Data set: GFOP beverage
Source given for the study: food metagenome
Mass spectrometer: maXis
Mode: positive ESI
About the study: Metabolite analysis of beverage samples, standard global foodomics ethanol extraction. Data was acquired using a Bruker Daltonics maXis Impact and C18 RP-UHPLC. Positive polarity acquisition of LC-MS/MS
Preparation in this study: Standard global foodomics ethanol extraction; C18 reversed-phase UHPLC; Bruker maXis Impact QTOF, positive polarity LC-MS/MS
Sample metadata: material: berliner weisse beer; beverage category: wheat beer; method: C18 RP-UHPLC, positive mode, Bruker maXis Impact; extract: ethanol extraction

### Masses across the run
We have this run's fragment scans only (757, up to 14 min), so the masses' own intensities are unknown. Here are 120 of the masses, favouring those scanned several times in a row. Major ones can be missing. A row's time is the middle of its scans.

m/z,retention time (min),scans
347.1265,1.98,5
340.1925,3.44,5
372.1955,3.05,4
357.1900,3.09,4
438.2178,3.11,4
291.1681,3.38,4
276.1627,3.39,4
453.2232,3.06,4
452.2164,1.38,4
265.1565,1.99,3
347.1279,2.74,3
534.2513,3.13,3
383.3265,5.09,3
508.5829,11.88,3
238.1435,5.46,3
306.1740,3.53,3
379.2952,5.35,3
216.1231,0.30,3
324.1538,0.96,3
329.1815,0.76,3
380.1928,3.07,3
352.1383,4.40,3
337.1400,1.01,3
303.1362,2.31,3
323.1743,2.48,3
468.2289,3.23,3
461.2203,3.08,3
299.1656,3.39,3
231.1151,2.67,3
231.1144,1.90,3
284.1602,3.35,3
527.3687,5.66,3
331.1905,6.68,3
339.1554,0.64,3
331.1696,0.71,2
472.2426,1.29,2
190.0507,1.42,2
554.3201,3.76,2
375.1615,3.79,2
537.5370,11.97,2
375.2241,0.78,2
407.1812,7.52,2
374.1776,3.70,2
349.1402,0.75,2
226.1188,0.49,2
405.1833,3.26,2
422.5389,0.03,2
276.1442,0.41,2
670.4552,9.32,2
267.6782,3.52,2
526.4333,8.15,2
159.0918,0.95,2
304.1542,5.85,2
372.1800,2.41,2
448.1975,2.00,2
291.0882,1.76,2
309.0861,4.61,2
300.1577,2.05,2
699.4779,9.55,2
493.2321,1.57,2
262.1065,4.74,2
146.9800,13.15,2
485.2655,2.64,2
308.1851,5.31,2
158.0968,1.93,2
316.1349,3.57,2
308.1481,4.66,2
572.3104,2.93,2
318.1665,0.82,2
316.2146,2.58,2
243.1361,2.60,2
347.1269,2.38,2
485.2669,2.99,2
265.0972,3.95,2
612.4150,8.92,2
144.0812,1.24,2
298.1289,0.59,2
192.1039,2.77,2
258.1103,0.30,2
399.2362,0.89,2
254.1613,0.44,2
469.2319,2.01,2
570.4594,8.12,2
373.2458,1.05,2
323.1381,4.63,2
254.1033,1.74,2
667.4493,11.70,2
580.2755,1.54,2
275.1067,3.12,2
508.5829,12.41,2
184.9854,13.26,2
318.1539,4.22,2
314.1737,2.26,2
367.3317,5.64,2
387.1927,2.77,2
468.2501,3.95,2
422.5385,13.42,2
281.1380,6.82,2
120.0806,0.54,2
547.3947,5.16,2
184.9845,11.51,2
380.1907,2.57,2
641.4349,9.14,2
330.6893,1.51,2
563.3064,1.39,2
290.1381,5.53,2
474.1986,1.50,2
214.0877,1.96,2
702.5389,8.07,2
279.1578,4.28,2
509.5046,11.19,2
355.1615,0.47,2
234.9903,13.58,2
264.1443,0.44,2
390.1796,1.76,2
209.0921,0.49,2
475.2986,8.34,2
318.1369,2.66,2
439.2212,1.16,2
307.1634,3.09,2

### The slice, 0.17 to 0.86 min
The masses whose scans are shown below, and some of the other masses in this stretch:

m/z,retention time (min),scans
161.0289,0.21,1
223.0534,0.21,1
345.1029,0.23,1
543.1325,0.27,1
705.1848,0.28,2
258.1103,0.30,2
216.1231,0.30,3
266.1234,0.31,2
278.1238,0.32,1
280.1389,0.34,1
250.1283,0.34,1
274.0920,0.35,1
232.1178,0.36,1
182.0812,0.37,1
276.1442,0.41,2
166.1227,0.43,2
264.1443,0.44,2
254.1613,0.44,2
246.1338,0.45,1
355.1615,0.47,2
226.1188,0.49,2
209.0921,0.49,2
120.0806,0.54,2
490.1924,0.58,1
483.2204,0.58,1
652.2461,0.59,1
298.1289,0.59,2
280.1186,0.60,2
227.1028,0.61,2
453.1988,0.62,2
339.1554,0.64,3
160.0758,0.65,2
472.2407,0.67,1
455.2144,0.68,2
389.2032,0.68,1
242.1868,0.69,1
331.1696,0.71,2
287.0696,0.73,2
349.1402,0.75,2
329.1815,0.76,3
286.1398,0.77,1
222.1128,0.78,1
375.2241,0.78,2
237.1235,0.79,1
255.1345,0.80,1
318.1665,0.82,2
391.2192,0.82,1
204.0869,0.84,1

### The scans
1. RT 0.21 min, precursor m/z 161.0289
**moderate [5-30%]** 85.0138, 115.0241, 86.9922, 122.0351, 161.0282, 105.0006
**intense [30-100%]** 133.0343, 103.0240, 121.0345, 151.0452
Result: Reads as magnesium adduct ion (MgC4H9O5+). Confidence 0.82.

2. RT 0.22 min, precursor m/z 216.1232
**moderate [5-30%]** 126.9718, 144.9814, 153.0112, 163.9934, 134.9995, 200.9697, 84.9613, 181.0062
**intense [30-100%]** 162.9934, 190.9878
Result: The ion is C10H18NO4+. This scan alone may not settle the call. Much of the strong signal is not assigned to this ion.

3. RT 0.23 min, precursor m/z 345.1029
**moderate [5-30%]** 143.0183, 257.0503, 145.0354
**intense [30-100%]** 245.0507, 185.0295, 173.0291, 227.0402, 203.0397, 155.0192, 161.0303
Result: Tentative formulas, best first: C12H17N4O8+ 0.08.

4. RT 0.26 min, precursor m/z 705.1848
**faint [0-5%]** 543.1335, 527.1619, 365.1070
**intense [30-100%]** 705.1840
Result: Ion formula probably C27H38NaO20+. Confidence 0.61.
Possible structures for C27H38O20 [M+Na]+ (probability):
  0.12 O=C(C=Cc1cc(O)c(O)cc1O)OCC1OC(OC2(CO)OC(CO)C(O)C2O)C(O)C(O)C1OC1OC(CO)C(O)C(O)C1O (in silico)
  0.88 none of these

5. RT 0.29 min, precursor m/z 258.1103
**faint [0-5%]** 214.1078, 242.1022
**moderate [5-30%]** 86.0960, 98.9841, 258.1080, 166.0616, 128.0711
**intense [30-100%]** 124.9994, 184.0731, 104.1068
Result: Level 2: Glycero-3-phosphocholine | C8H20NO6P | [M+H]+ | C[N+](C)(C)CCOP(=O)([O-])OCC(O)CO. Class: Lipids and lipid-like molecules > Glycerophospholipids.
Peak assignments:
  86.0960: C5H12N+
  98.9841: H4O4P+
  104.1068: C5H14NO+ choline
  124.9994: C2H6O4P+
  166.0616: C5H13NO3P+ loss of C3H8O3
  184.0731: C5H15NO4P+ phosphocholine head group
  258.1080: precursor

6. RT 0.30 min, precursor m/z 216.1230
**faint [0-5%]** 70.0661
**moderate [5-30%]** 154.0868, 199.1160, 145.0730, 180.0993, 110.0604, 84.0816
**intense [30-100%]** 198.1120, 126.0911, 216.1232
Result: The ion is C10H18NO4+. Confidence 1.00.
Peak assignments:
  70.0661: C4H8N+
  84.0816: C5H10N+
  110.0604: C6H8NO+
  126.0911: C7H12NO+ loss of C3H6O3
  154.0868: C8H12NO2+ loss of C2H6O2
  198.1120: C10H16NO3+ loss of H2O
  216.1232: precursor

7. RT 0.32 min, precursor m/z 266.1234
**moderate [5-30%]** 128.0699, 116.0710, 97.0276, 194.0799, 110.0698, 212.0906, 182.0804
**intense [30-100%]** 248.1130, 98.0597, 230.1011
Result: Ion C10H20NO7+, likely [M+H]+ of C10H19NO7; structure open. Confidence 0.94. Class: Carboxylic acids and derivatives.
Possible structures for C10H19NO7 [M+H]+ (probability):
  0.30 1-[(3-carboxypropyl)amino]-1-deoxy-fructofuranose, O=C(O)CCCNCC1(O)OC(CO)C(O)C1O
  0.09 O=C(O)CCCNCC1(O)OCC(O)C(O)C1O
  0.06 O=C(O)CCCNC1C(O)OC(CO)C(O)C1O
  0.04 O=C(O)CCCNCC(=O)C(O)C(O)C(O)CO
  0.03 O=C(O)CCCNCC1OC(O)(CO)C(O)C1O
  0.48 none of these
Peak assignments:
  97.0276: C5H5O2+
  98.0597: C5H8NO+
  116.0710: C5H10NO2+
  128.0699: C6H10NO2+
  182.0804: C9H12NO3+
  194.0799: C10H12NO3+
  212.0906: C10H14NO4+ loss of 3 H2O
  230.1011: C10H16NO5+ loss of 2 H2O
  248.1130: C10H18NO6+ loss of H2O

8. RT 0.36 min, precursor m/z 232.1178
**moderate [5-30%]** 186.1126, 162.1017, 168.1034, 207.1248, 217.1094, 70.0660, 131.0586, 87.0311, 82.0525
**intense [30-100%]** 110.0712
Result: Ion formula probably C10H18NO5+. Confidence 0.70. Class: Carboxylic acids and derivatives.
Peak assignments:
  70.0660: C4H8N+
  168.1034: C9H14NO2+ loss of CH2O2 + H2O
  186.1126: C9H16NO3+ loss of CH2O2

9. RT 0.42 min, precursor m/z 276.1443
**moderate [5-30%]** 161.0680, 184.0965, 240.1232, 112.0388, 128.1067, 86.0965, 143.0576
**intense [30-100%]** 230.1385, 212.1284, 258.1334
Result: The ion is C12H22NO6+. Confidence 1.00. Class: Carboxylic acids and derivatives.
Peak assignments:
  86.0965: C5H12N+
  112.0388: C5H6NO2+
  128.1067: C7H14NO+
  184.0965: C9H14NO3+ loss of C3H8O3
  212.1284: C11H18NO3+ loss of CH2O2 + H2O
  230.1385: C11H20NO4+ loss of CH2O2
  240.1232: C12H18NO4+ loss of 2 H2O
  258.1334: C12H20NO5+ loss of H2O

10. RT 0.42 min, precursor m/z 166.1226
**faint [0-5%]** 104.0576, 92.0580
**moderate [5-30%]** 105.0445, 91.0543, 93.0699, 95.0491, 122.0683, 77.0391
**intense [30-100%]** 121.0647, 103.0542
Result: The ion is C10H16NO+. Confidence 1.00.
Peak assignments:
  77.0391: C6H5+ loss of C4H11NO
  91.0543: C7H7+ loss of C3H9NO
  93.0699: C7H9+ loss of C3H7NO
  95.0491: C6H7O+ loss of C4H9N
  103.0542: C8H7+
  121.0647: C8H9O+ loss of C2H7N

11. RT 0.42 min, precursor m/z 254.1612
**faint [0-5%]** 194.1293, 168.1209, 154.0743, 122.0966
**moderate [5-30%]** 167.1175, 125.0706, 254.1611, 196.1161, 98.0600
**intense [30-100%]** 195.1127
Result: Tentatively Verpacamide A, NC(N)=NCCCC1NC(=O)C2CCCN2C1=O or a related isomer (C11H19N5O2, [M+H]+). Confidence 0.58. Class: Carboxylic acids and derivatives.
Peak assignments:
  98.0600: C5H8NO+
  125.0706: C6H9N2O+
  167.1175: C9H15N2O+ loss of C2H5N3O
  194.1293: C10H16N3O+ loss of CH4N2O
  195.1127: C10H15N2O2+ loss of CH5N3
  254.1611: precursor

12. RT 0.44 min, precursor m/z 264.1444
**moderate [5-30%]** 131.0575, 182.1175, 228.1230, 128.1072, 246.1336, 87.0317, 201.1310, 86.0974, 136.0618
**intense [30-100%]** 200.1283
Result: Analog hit: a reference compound | CC(C)(C)C(N)C(=O)OCC(=O)C(O)C(O)C(O)CO | [M+H]+ | delta -30.0106 | -CH2O. That gives C11H21NO6 ([M+H]+). The link is tentative.
Peak assignments:
  86.0974: C5H12N+
  128.1072: C7H14NO+
  182.1175: C10H16NO2+
  200.1283: C10H18NO3+ loss of CH2O2 + H2O
  228.1230: C11H18NO4+ loss of 2 H2O
  246.1336: C11H20NO5+ loss of H2O

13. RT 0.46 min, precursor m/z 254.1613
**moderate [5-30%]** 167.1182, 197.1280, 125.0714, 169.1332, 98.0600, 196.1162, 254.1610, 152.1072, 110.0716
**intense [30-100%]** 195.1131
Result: Tentatively Verpacamide A, NC(N)=NCCCC1NC(=O)C2CCCN2C1=O or a related isomer (C11H19N5O2, [M+H]+). Confidence 0.62.
Peak assignments:
  98.0600: C5H8NO+
  110.0716: C5H8N3+
  125.0714: C6H9N2O+
  152.1072: C9H14NO+
  167.1182: C9H15N2O+ loss of C2H5N3O
  169.1332: C9H17N2O+ loss of C2H3N3O
  195.1131: C10H15N2O2+ loss of CH5N3
  197.1280: C10H17N2O2+ loss of CH3N3
  254.1610: precursor

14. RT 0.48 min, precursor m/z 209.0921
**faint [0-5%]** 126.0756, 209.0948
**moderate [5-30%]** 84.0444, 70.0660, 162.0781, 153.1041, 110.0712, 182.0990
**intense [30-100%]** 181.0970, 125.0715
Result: The ion is C10H13N2O3+. Confidence 0.91.
Peak assignments:
  70.0660: C4H8N+
  84.0444: C4H6NO+
  125.0715: C6H9N2O+ loss of C4H4O2
  181.0970: C9H13N2O2+ loss of CO

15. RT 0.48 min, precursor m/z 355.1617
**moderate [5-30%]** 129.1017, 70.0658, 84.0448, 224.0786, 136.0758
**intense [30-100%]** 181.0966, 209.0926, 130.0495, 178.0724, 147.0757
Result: Ion C15H23N4O6+, likely [M+H]+ of C15H22N4O6; structure open. Confidence 0.92.
Possible structures (probability):
  0.19 NC(=O)CCC(NC(=O)C1CCCN1C(=O)C1CCC(=O)N1)C(=O)O as [M+H]+ (in silico)
  0.09 Glu-Pro-Gln, NC(=O)CCC(NC(=O)C1CCCN1C(=O)C(N)CCC(=O)O)C(=O)O as [M+H-H2O]+
  0.72 none of these
Peak assignments:
  70.0658: C4H8N+
  84.0448: C4H6NO+
  129.1017: C6H13N2O+
  130.0495: C5H8NO3+
  136.0758: C8H10NO+
  147.0757: C5H11N2O3+
  178.0724: C6H12NO5+
  181.0966: C9H13N2O2+
  209.0926: C10H13N2O3+

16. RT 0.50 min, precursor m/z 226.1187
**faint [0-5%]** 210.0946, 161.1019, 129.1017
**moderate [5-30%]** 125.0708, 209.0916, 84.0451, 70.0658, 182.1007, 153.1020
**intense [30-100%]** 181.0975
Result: Ion C10H16N3O3+, likely [M+H]+ of C10H15N3O3; structure open. Confidence 0.80. Class: Carboxylic acids and derivatives.
Possible structures (probability):
  0.17 NC(=O)CCC1NC(=O)C2CCCN2C1=O as [M+H]+ (in silico)
  0.06 NC(=O)C1CCC(=O)N2CCCC2C(=O)N1 as [M+H]+
  0.03 1,7-diazatricyclo[7.3.0.03,7]dodecane-2,6,8-trione, O=C1C2CCC(=O)N2C(=O)C2CCCN12 as [M+NH4]+
  0.74 none of these
Peak assignments:
  70.0658: C4H8N+
  84.0451: C4H6NO+
  125.0708: C6H9N2O+
  153.1020: C8H13N2O+ loss of C2H3NO2
  181.0975: C9H13N2O2+ loss of CH3NO
  209.0916: C10H13N2O3+ loss of NH3

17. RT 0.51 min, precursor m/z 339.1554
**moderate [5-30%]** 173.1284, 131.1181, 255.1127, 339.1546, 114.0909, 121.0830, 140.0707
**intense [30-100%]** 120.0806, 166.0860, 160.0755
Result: Ion formula probably C16H23N2O6+. Confidence 0.61. Class: Carboxylic acids and derivatives.
Peak assignments:
  114.0909: C6H12NO+
  120.0806: C8H10N+
  131.1181: C6H15N2O+
  140.0707: C7H10NO2+
  160.0755: C10H10NO+
  166.0860: C9H12NO2+
  173.1284: C8H17N2O2+
  255.1127: C15H15N2O2+
  339.1546: precursor

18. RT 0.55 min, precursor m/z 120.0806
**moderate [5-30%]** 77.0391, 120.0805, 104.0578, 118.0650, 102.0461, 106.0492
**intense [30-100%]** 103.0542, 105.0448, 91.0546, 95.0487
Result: The ion is C8H10N+. May be an in-source fragment. Confidence 1.00.
Peak assignments:
  77.0391: C6H5+ loss of C2H5N
  91.0546: C7H7+ loss of CH3N
  103.0542: C8H7+ loss of NH3
  120.0805: precursor

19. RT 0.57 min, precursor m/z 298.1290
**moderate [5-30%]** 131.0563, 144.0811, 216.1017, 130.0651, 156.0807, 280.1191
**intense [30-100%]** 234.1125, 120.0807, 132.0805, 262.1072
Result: The ion is C14H20NO6+. Confidence 1.00. Class: Carboxylic acids and derivatives.
Peak assignments:
  120.0807: C8H10N+
  130.0651: C9H8N+
  132.0805: C9H10N+
  144.0811: C10H10N+
  156.0807: C11H10N+
  216.1017: C13H14NO2+
  234.1125: C13H16NO3+ loss of CH2O2 + H2O
  262.1072: C14H16NO4+ loss of 2 H2O
  280.1191: C14H18NO5+ loss of H2O

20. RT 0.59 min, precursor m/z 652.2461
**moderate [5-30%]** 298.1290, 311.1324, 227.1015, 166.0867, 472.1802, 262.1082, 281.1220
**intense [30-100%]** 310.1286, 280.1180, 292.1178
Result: Ion formula probably C27H42NO17+. Confidence 0.69.
Peak assignments:
  166.0867: C9H12NO2+
  262.1082: C14H16NO4+
  280.1180: C14H18NO5+
  292.1178: C15H18NO5+
  298.1290: C14H20NO6+
  310.1286: C15H20NO6+
  472.1802: C21H30NO11+

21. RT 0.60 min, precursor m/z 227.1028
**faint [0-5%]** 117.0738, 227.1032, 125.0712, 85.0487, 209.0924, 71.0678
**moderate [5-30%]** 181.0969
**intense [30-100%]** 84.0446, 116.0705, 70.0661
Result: PyroGlu-Pro, C10H14N2O4, [M+H]+, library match (level 2). SMILES C1CCN(C(=O)C2CCC(=O)N2)C1C(=O)O. (Organic acids and derivatives > Carboxylic acids and derivatives).
Peak assignments:
  70.0661: C4H8N+ pyrrolinium (proline/pyrrolidine immonium)
  84.0446: C4H6NO+
  116.0705: C5H10NO2+
  125.0712: C6H9N2O+
  181.0969: C9H13N2O2+ loss of CH2O2
  209.0924: C10H13N2O3+ loss of H2O
  227.1032: precursor

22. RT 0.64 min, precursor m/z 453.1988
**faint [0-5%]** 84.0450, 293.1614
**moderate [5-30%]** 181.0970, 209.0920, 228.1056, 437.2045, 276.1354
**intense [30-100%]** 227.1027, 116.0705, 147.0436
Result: Appears at about the same time as scan 21, and together they fit one molecule, C10H14N2O4, as [M+H]+ there and [2M+H]+ here. The ion is then C20H29N4O8+.
Peak assignments:
  84.0450: C4H6NO+
  116.0705: C5H10NO2+
  147.0436: C9H7O2+
  181.0970: C9H13N2O2+
  209.0920: C10H13N2O3+
  227.1027: C10H15N2O4+
  276.1354: C14H18N3O3+

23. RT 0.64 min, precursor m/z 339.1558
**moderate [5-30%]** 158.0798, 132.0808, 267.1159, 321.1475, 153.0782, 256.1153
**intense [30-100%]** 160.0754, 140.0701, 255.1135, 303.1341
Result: Ion C16H23N2O6+, likely [M+H]+ of C16H22N2O6; structure open. Confidence 0.86. Class: Indoles and derivatives. This scan alone may not settle the call.
Possible structures for C16H22N2O6 [M+H]+ (probability):
  0.09 Desoxyfructo-serotonin, O=C(CNCCc1c[nH]c2ccc(O)cc12)C(O)C(O)C(O)CO
  0.04 O=C(NCCc1c[nH]c2ccc(O)cc12)C(O)CC(O)C(O)CO (in silico)
  0.87 none of these
Peak assignments:
  132.0808: C9H10N+
  140.0701: C7H10NO2+
  158.0798: C7H12NO3+
  160.0754: C10H10NO+
  255.1135: C15H15N2O2+
  303.1341: C16H19N2O4+ loss of 2 H2O
  321.1475: C16H21N2O5+ loss of H2O

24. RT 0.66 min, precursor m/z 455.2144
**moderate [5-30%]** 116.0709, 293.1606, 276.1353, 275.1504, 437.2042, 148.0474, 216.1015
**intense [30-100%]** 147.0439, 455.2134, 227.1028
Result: Ion C20H31N4O8+, likely [M+H]+ of C20H30N4O8; structure open. This scan alone may not settle the call. Confidence 0.87.
Peak assignments:
  116.0709: C5H10NO2+
  147.0439: C9H7O2+
  216.1015: C13H14NO2+
  227.1028: C10H15N2O4+
  275.1504: C14H19N4O2+
  276.1353: C14H18N3O3+
  293.1606: C14H21N4O3+
  437.2042: C20H29N4O7+ loss of H2O
  455.2134: precursor

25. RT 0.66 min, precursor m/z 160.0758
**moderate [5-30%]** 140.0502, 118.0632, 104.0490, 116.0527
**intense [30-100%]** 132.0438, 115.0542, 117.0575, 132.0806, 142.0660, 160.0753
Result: Ion C10H10NO+, likely [M+H]+ of C10H9NO; structure open. Confidence 0.90.
Peak assignments:
  104.0490: C7H6N+ loss of C3H4O
  115.0542: C9H7+ loss of CH3NO
  132.0438: C8H6NO+ loss of C2H4
  132.0806: C9H10N+ loss of CO
  142.0660: C10H8N+ loss of H2O
  160.0753: precursor

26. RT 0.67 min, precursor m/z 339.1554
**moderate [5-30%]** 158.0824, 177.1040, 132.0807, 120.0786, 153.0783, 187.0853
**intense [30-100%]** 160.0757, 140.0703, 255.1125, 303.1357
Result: Ion C16H23N2O6+, likely [M+H]+ of C16H22N2O6; structure open. Confidence 0.89. Class: Indoles and derivatives. This scan alone may not settle the call.
Possible structures for C16H22N2O6 [M+H]+ (probability):
  0.09 Desoxyfructo-serotonin, O=C(CNCCc1c[nH]c2ccc(O)cc12)C(O)C(O)C(O)CO
  0.04 O=C(NCCc1c[nH]c2ccc(O)cc12)C(O)CC(O)C(O)CO (in silico)
  0.87 none of these
Peak assignments:
  132.0807: C9H10N+
  140.0703: C7H10NO2+
  158.0824: C7H12NO3+
  160.0757: C10H10NO+
  187.0853: C11H11N2O+
  255.1125: C15H15N2O2+
  303.1357: C16H19N2O4+ loss of 2 H2O

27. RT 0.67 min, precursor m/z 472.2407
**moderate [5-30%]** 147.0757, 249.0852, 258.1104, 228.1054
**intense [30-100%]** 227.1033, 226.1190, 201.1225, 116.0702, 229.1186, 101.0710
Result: Appears at about the same time as scan 24, and the two masses fit one molecule, C20H30N4O8, as [M+H]+ there and [M+NH4]+ here. From this scan alone: Fragments with one fitting formula: 116.0702 C5H10NO2+, 101.0710 C4H9N2O+.

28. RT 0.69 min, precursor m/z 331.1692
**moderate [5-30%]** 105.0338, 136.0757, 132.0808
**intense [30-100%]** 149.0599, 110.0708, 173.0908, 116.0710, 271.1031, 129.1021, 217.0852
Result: Fragments with one fitting formula: 132.0808 C9H10N+, 116.0710 C5H10NO2+.

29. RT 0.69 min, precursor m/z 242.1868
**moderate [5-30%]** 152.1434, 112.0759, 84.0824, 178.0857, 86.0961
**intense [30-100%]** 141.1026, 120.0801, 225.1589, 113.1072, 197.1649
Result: Ion formula probably C12H24N3O2+. Confidence 0.59.
Possible structures for C12H23N3O2 [M+H]+ (probability):
  0.13 3-(4-aminobutyl)-6-(2-methylpropyl)piperazine-2,5-dione, CC(C)CC1NC(=O)C(CCCCN)NC1=O
  0.87 none of these
Peak assignments:
  86.0961: C5H12N+
  112.0759: C6H10NO+
  113.1072: C6H13N2+
  120.0801: C8H10N+
  141.1026: C7H13N2O+
  152.1434: C10H18N+ loss of C2H6N2O2
  197.1649: C11H21N2O+ loss of CH3NO
  225.1589: C12H21N2O2+ loss of NH3

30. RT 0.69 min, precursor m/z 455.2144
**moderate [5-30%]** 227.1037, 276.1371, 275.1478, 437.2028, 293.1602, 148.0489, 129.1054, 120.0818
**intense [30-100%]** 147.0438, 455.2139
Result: Ion C20H31N4O8+, likely [M+H]+ of C20H30N4O8; structure open. This scan alone may not settle the call. Confidence 0.85.
Peak assignments:
  120.0818: C8H10N+
  147.0438: C9H7O2+
  227.1037: C10H15N2O4+
  276.1371: C19H18NO+
  293.1602: C14H21N4O3+
  437.2028: C20H29N4O7+ loss of H2O
  455.2139: precursor

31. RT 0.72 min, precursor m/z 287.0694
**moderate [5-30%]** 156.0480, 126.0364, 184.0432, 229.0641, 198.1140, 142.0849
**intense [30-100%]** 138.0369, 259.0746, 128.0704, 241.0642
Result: Ion formula probably C11H15N2O5S+. Confidence 0.57.
Peak assignments:
  126.0364: C6H8NS+
  128.0704: C6H10NO2+
  138.0369: C7H8NS+
  142.0849: C7H12NO2+
  156.0480: C7H10NOS+
  184.0432: C8H10NO2S+
  229.0641: C9H13N2O3S+ loss of C2H2O2
  241.0642: C10H13N2O3S+ loss of CH2O2
  259.0746: C10H15N2O4S+ loss of CO

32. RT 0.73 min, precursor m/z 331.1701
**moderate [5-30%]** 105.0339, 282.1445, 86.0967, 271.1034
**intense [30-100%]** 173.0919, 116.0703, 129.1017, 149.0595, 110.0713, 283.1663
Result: Losses from the precursor: CH4S to 283.1663. Fragments with one fitting formula: 116.0703 C5H10NO2+, 86.0967 C5H12N+.

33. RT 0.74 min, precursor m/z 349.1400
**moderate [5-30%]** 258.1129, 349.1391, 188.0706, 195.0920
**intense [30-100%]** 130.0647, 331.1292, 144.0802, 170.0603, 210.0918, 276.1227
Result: Ion C17H21N2O6+, likely [M+H]+ of C17H20N2O6; structure open. Confidence 0.78.
Peak assignments:
  130.0647: C9H8N+
  144.0802: C10H10N+
  170.0603: C11H8NO+
  188.0706: C11H10NO2+
  195.0920: C13H11N2+
  210.0918: C14H12NO+
  258.1129: C15H16NO3+ loss of C2H5NO3
  276.1227: C15H18NO4+ loss of C2H3NO2
  331.1292: C17H19N2O5+ loss of H2O
  349.1391: precursor

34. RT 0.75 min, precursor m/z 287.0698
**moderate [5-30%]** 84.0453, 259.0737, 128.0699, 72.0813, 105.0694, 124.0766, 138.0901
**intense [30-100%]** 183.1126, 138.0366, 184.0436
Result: Ion formula probably C11H15N2O5S+. Confidence 0.59.
Peak assignments:
  72.0813: C4H10N+
  84.0453: C4H6NO+
  105.0694: C8H9+
  124.0766: C7H10NO+
  128.0699: C6H10NO2+
  138.0366: C7H8NS+
  138.0901: C8H12NO+
  183.1126: C9H15N2O2+
  184.0436: C8H10NO2S+
  259.0737: C10H15N2O4S+ loss of CO

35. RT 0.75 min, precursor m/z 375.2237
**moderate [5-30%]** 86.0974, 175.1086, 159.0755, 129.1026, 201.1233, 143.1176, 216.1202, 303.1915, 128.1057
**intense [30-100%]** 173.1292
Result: Ion formula probably C16H31N4O6+. This scan alone may not settle the call. Confidence 0.77.
Peak assignments:
  86.0974: C5H12N+
  129.1026: C6H13N2O+
  143.1176: C7H15N2O+
  159.0755: C6H11N2O3+
  173.1292: C8H17N2O2+
  175.1086: C7H15N2O3+
  201.1233: C9H17N2O3+
  303.1915: C14H27N2O5+ loss of C2H4N2O

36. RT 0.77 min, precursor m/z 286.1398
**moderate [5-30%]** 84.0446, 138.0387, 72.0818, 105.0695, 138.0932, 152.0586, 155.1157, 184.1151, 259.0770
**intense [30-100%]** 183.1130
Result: Ion C12H20N3O5+, likely [M+H]+ of C12H19N3O5; structure open. Confidence 0.88.
Possible structures (probability):
  0.08 CC(C)C(NC(=O)C1CCC(=O)N1)C(=O)NCC(=O)O as [M+H]+ (in silico)
  0.03 gamma-Glu-Val-Gly, CC(C)C(NC(=O)CCC(N)C(=O)O)C(=O)NCC(=O)O as [M+H-H2O]+
  0.89 none of these
Peak assignments:
  72.0818: C4H10N+
  84.0446: C4H6NO+
  105.0695: C8H9+
  138.0387: C3H8NO5+
  183.1130: C9H15N2O2+

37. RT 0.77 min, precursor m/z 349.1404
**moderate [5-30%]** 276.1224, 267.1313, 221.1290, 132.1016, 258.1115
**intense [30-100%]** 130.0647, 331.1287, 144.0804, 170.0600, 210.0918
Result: Ion C17H21N2O6+, likely [M+H]+ of C17H20N2O6; structure open. Confidence 0.75.
Peak assignments:
  130.0647: C9H8N+
  132.1016: C6H14NO2+
  144.0804: C10H10N+
  170.0600: C11H8NO+
  210.0918: C14H12NO+
  221.1290: C12H17N2O2+
  258.1115: C15H16NO3+ loss of C2H5NO3
  267.1313: C13H19N2O4+ loss of C4H2O2
  276.1224: C15H18NO4+ loss of C2H3NO2
  331.1287: C17H19N2O5+ loss of H2O

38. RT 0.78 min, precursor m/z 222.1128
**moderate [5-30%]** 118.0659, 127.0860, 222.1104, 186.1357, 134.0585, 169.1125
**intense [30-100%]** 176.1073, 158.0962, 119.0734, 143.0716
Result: [M+H]+ of C12H15NO3; best candidate, uncertain: 2-(2-oxopropylamino)-3-phenylpropanoic acid, CC(=O)CNC(Cc1ccccc1)C(=O)O. Confidence 0.68.
Possible structures for C12H15NO3 [M+H]+ (probability):
  0.68 2-(2-oxopropylamino)-3-phenylpropanoic acid, CC(=O)CNC(Cc1ccccc1)C(=O)O
  0.32 none of these
Peak assignments:
  118.0659: C8H8N+
  134.0585: C8H8NO+ loss of C4H8O2
  143.0716: C7H11O3+ loss of C5H5N
  158.0962: C11H12N+ loss of CH2O2 + H2O
  176.1073: C11H14NO+ loss of CH2O2
  222.1104: precursor

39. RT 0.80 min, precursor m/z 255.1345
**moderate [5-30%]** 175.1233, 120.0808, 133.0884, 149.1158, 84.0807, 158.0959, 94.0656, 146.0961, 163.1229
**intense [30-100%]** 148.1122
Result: Ion C12H19N2O4+, likely [M+H]+ of C12H18N2O4; structure open. Confidence 0.90.
Peak assignments:
  84.0807: C5H10N+
  94.0656: C6H8N+
  120.0808: C8H10N+
  146.0961: C10H12N+
  148.1122: C10H14N+
  158.0959: C11H12N+
  163.1229: C10H15N2+ loss of C2H4O4
  175.1233: C11H15N2+ loss of CH4O4

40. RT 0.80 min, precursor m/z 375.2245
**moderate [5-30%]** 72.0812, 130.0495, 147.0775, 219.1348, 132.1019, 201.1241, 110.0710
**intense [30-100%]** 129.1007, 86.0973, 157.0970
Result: Ion formula probably C16H31N4O6+. Confidence 0.59.
Peak assignments:
  72.0812: C4H10N+
  86.0973: C5H12N+
  110.0710: C5H8N3+
  129.1007: C6H13N2O+
  130.0495: C5H8NO3+
  132.1019: C6H14NO2+
  147.0775: C5H11N2O3+
  157.0970: C7H13N2O2+
  201.1241: C9H17N2O3+
  219.1348: C9H19N2O4+

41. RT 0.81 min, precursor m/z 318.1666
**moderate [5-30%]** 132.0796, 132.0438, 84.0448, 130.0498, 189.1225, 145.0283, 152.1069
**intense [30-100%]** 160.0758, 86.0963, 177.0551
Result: Losses from the precursor: C5H7NO3 to 189.1225. Fragments with one fitting formula: 86.0963 C5H12N+, 84.0448 C4H6NO+.

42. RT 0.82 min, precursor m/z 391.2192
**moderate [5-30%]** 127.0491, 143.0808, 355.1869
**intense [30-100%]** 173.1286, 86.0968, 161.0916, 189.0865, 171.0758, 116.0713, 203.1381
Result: Fragments with one fitting formula: 116.0713 C5H10NO2+, 86.0968 C5H12N+.

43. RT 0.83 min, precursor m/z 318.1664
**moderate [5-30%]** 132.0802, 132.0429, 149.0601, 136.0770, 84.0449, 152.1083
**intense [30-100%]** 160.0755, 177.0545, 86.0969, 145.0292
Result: Fragments with one fitting formula: 152.1083 C9H14NO+, 86.0969 C5H12N+, 84.0449 C4H6NO+.

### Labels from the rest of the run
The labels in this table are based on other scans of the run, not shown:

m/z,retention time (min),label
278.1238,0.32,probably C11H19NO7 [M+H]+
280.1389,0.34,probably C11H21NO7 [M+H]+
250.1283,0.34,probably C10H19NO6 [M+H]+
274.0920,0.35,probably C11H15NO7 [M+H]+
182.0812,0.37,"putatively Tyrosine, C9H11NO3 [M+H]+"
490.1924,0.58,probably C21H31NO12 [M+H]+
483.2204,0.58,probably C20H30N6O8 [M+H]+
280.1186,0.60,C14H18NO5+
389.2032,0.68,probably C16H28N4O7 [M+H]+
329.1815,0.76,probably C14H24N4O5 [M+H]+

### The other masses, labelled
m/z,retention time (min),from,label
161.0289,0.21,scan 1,probably a magnesium adduct ion
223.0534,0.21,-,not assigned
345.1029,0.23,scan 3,not assigned
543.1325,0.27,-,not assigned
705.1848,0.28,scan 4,tentatively C27H38NaO20+
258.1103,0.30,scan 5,"putatively Glycero-3-phosphocholine, C8H20NO6P [M+H]+"
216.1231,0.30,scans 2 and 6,probably C10H18NO4+ (the spectrum may be mixed)
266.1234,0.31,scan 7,probably C10H19NO7 [M+H]+
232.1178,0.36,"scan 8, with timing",probably [M+H-H2O]+ of the molecule that gives 250.1283 (C10H19NO6)
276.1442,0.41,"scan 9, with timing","C12H22NO6+, though it may just be [M+Na]+ of the molecule that gives 254.1613 (tentatively Verpacamide A or an isomer)"
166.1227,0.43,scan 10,C10H16NO+
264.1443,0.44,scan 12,probably C11H21NO6 [M+H]+
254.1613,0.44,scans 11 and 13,"tentatively Verpacamide A or an isomer, C11H19N5O2 [M+H]+"
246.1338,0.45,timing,probably [M+H-H2O]+ of the molecule that gives 264.1443 (C11H21NO6)
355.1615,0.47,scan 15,probably C15H22N4O6 [M+H]+
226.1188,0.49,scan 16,probably C10H15N3O3 [M+H]+
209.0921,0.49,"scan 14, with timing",probably [M+H-NH3]+ of the molecule that gives 226.1188 (C10H15N3O3)
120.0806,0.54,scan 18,C8H10N+
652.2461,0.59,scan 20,tentatively C27H42NO17+
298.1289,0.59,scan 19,C14H20NO6+
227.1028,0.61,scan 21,"putatively PyroGlu-Pro, C10H14N2O4 [M+H]+"
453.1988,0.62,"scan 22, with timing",probably [2M+H]+ of the molecule that gives 227.1028 (putatively PyroGlu-Pro)
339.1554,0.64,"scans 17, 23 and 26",probably C16H22N2O6 [M+H]+
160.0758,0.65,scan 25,probably C10H9NO [M+H]+
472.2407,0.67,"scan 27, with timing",probably [M+NH4]+ of the molecule that gives 455.2144 (C20H30N4O8)
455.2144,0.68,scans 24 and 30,probably C20H30N4O8 [M+H]+
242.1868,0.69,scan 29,tentatively C12H24N3O2+
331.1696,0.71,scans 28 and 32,not assigned
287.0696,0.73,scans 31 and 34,tentatively C11H15N2O5S+
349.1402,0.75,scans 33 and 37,probably C17H20N2O6 [M+H]+
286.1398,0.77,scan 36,probably C12H19N3O5 [M+H]+
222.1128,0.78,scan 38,"tentatively 2-(2-oxopropylamino)-3-phenylpropanoic acid, C12H15NO3 [M+H]+"
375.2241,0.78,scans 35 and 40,tentatively C16H31N4O6+
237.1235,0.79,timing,probably [M+H-H2O]+ of the molecule that gives 255.1345 (C12H18N2O4)
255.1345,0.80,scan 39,probably C12H18N2O4 [M+H]+
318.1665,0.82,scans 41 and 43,not assigned
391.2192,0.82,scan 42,not assigned
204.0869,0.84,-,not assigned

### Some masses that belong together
- At 0.34 min, 2 masses probably come from one molecule, C10H19NO6: 250.1283 [M+H]+ and 232.1178 [M+H-H2O]+.
- At 0.44 min, 2 masses probably come from one molecule, C11H21NO6: 264.1443 [M+H]+ and 246.1338 [M+H-H2O]+.
- At 0.49 min, 2 masses probably come from one molecule, C10H15N3O3: 226.1188 [M+H]+ and 209.0921 [M+H-NH3]+.
- At 0.61 min, 2 masses probably come from one molecule, putatively PyroGlu-Pro (C10H14N2O4): 227.1028 [M+H]+ and 453.1988 [2M+H]+.
- At 0.68 min, 2 masses probably come from one molecule, C20H30N4O8: 455.2144 [M+H]+ and 472.2407 [M+NH4]+.
- At 0.80 min, 2 masses probably come from one molecule, C12H18N2O4: 255.1345 [M+H]+ and 237.1235 [M+H-H2O]+.